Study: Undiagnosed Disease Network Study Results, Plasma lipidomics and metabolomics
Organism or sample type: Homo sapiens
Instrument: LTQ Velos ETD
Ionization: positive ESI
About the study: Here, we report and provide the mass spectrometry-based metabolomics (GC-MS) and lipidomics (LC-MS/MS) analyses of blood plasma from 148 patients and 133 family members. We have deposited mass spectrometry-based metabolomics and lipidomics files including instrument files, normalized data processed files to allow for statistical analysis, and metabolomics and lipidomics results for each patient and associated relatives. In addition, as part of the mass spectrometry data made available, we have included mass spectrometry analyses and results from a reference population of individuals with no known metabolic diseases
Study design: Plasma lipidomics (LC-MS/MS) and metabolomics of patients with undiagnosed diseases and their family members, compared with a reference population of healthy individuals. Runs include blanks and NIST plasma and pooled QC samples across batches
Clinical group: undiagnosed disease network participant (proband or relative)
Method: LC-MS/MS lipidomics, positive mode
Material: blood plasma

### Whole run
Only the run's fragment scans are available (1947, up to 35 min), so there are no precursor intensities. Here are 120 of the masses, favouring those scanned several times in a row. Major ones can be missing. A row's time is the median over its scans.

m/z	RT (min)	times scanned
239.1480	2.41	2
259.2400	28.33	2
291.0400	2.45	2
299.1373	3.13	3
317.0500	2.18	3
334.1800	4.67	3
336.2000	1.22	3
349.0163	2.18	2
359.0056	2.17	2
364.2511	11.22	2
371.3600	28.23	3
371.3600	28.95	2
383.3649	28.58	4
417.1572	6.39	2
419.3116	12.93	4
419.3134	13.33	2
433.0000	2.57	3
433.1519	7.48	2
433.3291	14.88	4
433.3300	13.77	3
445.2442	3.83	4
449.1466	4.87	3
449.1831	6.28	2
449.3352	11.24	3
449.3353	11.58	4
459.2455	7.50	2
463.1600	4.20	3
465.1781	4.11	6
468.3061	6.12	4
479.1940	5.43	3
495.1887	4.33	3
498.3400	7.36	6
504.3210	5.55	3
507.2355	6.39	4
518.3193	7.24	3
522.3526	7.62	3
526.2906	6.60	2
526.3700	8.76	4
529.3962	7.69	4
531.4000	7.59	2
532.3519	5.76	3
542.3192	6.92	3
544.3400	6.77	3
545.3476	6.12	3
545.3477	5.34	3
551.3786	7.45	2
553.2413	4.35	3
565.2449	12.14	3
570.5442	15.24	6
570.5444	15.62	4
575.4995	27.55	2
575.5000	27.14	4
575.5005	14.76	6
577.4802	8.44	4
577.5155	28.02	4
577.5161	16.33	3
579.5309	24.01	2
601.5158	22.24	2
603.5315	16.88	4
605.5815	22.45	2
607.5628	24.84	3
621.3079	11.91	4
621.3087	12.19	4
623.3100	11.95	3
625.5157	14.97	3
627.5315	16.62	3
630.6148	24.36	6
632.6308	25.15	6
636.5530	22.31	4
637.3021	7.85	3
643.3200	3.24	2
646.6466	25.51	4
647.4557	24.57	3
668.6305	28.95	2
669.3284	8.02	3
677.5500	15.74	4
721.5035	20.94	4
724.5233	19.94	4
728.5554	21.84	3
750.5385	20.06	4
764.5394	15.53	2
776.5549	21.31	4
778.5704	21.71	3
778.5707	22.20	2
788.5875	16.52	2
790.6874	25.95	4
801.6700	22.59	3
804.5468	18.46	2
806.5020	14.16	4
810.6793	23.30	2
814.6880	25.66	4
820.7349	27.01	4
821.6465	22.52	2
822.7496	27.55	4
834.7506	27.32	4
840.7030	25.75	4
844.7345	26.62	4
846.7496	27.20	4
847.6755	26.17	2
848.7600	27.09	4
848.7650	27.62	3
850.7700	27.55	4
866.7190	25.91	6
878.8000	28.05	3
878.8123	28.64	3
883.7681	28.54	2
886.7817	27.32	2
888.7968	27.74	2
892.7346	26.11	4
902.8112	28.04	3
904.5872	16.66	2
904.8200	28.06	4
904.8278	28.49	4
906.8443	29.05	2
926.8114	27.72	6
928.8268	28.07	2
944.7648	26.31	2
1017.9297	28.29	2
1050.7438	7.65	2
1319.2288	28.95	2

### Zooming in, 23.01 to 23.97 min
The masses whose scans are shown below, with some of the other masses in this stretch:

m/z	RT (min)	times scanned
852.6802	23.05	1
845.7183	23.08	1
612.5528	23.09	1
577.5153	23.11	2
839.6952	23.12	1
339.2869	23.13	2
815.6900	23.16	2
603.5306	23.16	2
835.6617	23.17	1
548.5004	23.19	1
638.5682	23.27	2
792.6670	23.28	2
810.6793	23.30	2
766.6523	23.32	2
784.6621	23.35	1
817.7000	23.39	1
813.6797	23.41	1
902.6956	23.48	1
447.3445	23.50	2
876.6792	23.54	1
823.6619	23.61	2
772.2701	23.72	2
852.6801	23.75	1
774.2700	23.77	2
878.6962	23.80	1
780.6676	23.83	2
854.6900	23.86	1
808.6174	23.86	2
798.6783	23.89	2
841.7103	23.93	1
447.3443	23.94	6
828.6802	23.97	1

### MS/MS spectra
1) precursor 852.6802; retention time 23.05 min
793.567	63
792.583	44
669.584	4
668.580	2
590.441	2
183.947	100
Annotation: Composition C50H95NO7P+; not identified further. A better scan would help confirm this. Some main peaks are unassigned, so the spectrum may be mixed.

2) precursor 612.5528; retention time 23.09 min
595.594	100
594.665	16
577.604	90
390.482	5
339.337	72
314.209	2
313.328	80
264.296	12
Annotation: Tentative composition C37H74NO5+. A better scan would help confirm this.

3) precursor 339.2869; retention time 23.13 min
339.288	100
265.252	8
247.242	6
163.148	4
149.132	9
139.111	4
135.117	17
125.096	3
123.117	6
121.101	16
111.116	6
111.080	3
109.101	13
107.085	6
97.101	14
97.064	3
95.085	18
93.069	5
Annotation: Likely formula C21H40O4 ([M+H-H2O]+, ion C21H39O3+). Confidence 0.84.
Peak assignments:
- 93.069 = C7H9+
- 95.085 = C7H11+
- 97.064 = C6H9O+
- 97.101 = C7H13+
- 107.085 = C8H11+
- 109.101 = C8H13+
- 111.080 = C7H11O+
- 111.116 = C8H15+
- 121.101 = C9H13+
- 123.117 = C9H15+
- 125.096 = C8H13O+
- 135.117 = C10H15+
- 139.111 = C9H15O+
- 149.132 = C11H17+
- 163.148 = C12H19+
- 247.242 = C18H31+ (C3H8O3 lost)
- 265.252 = C18H33O+ (C3H6O2 lost)
- 339.288 = C21H39O3+ (precursor)

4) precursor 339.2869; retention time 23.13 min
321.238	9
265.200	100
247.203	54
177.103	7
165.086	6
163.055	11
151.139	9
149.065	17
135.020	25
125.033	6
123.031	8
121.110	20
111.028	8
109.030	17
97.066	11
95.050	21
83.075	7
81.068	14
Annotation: Composition C21H39O3+; not identified further. A better scan would help confirm this. Some main peaks are unassigned, so the spectrum may be mixed.

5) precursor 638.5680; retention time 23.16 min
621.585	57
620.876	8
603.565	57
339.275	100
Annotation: Composition C39H76NO5+; not identified further. A better scan would help confirm this. Some main peaks are unassigned, so the spectrum may be mixed.

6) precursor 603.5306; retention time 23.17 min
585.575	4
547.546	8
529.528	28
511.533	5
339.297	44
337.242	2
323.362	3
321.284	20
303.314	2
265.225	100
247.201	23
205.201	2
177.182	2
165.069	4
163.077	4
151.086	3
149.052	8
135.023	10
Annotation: Composition C39H71O4+; not identified further. A better scan would help confirm this. Some main peaks are unassigned, so the spectrum may be mixed.

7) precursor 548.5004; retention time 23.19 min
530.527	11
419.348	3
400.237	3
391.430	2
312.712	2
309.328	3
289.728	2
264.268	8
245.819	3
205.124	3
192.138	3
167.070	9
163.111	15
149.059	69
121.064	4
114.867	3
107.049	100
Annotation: Likely Irganox 1076, CCCCCCCCCCCCCCCCCCOC(=O)CCc1cc(C(C)(C)C)c(O)c(C(C)(C)C)c1 or a close isomer (C35H62O3, [M+NH4]+). Confidence 0.80.
Peak assignments:
- 107.049 = C7H7O+
- 149.059 = C9H9O2+
- 163.111 = C11H15O+
- 167.070 = C9H11O3+
- 264.268 = C18H34N+

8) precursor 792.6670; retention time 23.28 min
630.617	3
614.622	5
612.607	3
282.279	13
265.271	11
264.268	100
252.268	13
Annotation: Probably HexCer 42:2;O2, C48H91NO8, as [M+H-H2O]+. Confidence 0.82.
Peak assignments:
- 252.268 = C17H34N+
- 264.268 = C18H34N+
- 282.279 = C18H36NO+
- 614.622 = C42H80NO+

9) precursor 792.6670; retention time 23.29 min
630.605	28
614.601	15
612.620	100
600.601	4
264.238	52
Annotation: Probably HexCer 42:2;O2, C48H91NO8, as [M+H-H2O]+. A better scan would help confirm this. Confidence 0.76.
Peak assignments:
- 612.620 = C43H80O+•

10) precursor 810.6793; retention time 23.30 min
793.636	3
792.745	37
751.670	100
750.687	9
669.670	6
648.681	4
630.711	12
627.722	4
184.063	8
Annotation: Tentative composition C48H92NO8+. A better scan would help confirm this.

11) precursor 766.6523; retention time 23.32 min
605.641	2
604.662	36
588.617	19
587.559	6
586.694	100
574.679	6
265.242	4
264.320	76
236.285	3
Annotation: Composition C46H88NO7+; not identified further. A better scan would help confirm this. Some main peaks are unassigned, so the spectrum may be mixed.

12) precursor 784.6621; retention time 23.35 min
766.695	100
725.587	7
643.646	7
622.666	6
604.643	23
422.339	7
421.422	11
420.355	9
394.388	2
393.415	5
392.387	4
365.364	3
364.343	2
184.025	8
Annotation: Tentative composition C46H90NO8+. A better scan would help confirm this. Some main peaks are unassigned, so the spectrum may be mixed.

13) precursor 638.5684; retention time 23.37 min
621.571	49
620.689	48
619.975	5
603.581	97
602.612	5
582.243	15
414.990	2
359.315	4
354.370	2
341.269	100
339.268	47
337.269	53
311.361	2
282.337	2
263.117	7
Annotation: Composition C39H76NO5+; not identified further.

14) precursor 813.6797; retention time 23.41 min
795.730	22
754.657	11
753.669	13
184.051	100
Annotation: Probably SM 42:2;O2, C47H93N2O6P, as [M+H]+. A better scan would help confirm this. Confidence 0.71.

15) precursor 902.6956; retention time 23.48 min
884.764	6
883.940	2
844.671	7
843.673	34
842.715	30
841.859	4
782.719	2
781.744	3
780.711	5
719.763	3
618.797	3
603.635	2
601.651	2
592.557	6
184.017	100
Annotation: Tentative composition C54H97NO7P+. A better scan would help confirm this.

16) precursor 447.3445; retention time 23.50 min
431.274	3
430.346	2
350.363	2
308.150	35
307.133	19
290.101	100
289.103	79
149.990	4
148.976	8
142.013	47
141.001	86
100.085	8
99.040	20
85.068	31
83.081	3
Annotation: Tentative composition C28H47O4+. A better scan would help confirm this. Some main peaks are unassigned, so the spectrum may be mixed.

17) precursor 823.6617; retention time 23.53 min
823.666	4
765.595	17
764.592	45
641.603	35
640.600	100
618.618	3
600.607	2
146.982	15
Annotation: Likely formula C46H93N2O6P ([M+Na]+, ion C46H93N2NaO6P+). Confidence 0.90. Likely class: Sphingolipids.
Peak assignments:
- 146.982 = C2H5NaO4P+
- 764.592 = C43H84NNaO6P+ (C3H9N lost)
- 823.666 = C46H93N2NaO6P+ (precursor)

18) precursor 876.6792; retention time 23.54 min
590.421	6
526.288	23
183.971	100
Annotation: Tentative composition C52H95NO7P+. A better scan would help confirm this. Some main peaks are unassigned, so the spectrum may be mixed.

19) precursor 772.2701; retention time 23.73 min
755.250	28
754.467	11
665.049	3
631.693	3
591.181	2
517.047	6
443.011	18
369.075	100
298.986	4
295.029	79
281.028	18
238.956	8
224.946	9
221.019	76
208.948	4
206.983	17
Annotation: Likely siloxane background ion. A better scan would help confirm this. Confidence 0.93.

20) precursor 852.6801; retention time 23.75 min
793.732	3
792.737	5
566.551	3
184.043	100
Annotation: Tentative composition C50H95NO7P+. A better scan would help confirm this. Confidence 0.71.

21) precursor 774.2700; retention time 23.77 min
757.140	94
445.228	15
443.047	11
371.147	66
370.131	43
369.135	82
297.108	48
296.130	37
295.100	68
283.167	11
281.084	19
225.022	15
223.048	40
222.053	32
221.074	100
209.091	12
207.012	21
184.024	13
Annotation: Likely siloxane background ion. A better scan would help confirm this. Confidence 0.93.

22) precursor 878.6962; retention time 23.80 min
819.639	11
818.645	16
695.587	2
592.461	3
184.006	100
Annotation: Tentative composition C52H97NO7P+. A better scan would help confirm this. Confidence 0.70.

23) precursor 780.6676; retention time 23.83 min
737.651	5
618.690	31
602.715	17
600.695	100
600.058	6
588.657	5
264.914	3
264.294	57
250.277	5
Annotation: Composition C47H90NO7+; not identified further. A better scan would help confirm this. Some main peaks are unassigned, so the spectrum may be mixed.

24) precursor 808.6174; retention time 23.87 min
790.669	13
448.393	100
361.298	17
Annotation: Composition C47H87NO7P+; not identified further. A better scan would help confirm this.

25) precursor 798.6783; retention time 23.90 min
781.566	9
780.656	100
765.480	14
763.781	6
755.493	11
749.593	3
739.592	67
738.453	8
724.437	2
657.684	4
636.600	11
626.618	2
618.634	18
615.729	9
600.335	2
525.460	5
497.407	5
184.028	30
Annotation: Composition C47H92NO8+; not identified further. A better scan would help confirm this.

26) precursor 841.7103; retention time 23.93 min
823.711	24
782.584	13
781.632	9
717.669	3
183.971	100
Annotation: Composition C49H98N2O6P+; not identified further. A better scan would help confirm this. Some main peaks are unassigned, so the spectrum may be mixed.

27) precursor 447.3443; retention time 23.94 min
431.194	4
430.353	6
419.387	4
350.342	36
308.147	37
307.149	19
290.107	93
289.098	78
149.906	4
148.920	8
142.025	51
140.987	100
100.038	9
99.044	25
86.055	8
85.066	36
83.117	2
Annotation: Tentative composition C28H47O4+. Some main peaks are unassigned, so the spectrum may be mixed.

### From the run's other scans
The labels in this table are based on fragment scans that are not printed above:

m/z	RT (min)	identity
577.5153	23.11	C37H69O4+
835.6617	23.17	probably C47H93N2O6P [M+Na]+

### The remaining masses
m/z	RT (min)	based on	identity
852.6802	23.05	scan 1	probably C50H95NO7P+ (the spectrum may be mixed)
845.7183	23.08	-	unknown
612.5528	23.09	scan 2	tentatively C37H74NO5+
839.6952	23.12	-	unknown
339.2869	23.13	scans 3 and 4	probably C21H40O4 [M+H-H2O]+
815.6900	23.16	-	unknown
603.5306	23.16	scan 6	probably C39H71O4+ (the spectrum may be mixed)
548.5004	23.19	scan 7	likely Irganox 1076 or an isomer, C35H62O3 [M+NH4]+, usually a lab contaminant
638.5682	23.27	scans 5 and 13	probably C39H76NO5+ (the spectrum may be mixed)
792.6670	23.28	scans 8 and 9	likely HexCer 42:2;O2, C48H91NO8 [M+H-H2O]+
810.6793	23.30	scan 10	tentatively C48H92NO8+
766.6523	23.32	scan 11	probably C46H88NO7+ (the spectrum may be mixed)
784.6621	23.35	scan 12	tentatively C46H90NO8+ (the spectrum may be mixed)
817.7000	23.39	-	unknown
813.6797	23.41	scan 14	likely SM 42:2;O2, C47H93N2O6P [M+H]+
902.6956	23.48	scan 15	tentatively C54H97NO7P+
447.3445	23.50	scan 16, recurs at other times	tentatively C28H47O4+ (the spectrum may be mixed) (perhaps background, or a peak's tail)
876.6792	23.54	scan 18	tentatively C52H95NO7P+ (the spectrum may be mixed)
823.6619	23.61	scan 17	probably C46H93N2O6P [M+Na]+
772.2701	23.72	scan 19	probably a siloxane background ion
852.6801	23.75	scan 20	tentatively C50H95NO7P+
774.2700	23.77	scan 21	probably a siloxane background ion
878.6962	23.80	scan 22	tentatively C52H97NO7P+
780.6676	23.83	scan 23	probably C47H90NO7+ (the spectrum may be mixed)
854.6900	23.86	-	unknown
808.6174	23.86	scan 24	probably C47H87NO7P+
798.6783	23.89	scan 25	probably C47H92NO8+
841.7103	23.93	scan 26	probably C49H98N2O6P+ (the spectrum may be mixed)
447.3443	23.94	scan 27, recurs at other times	tentatively C28H47O4+ (the spectrum may be mixed) (perhaps background, or a peak's tail)
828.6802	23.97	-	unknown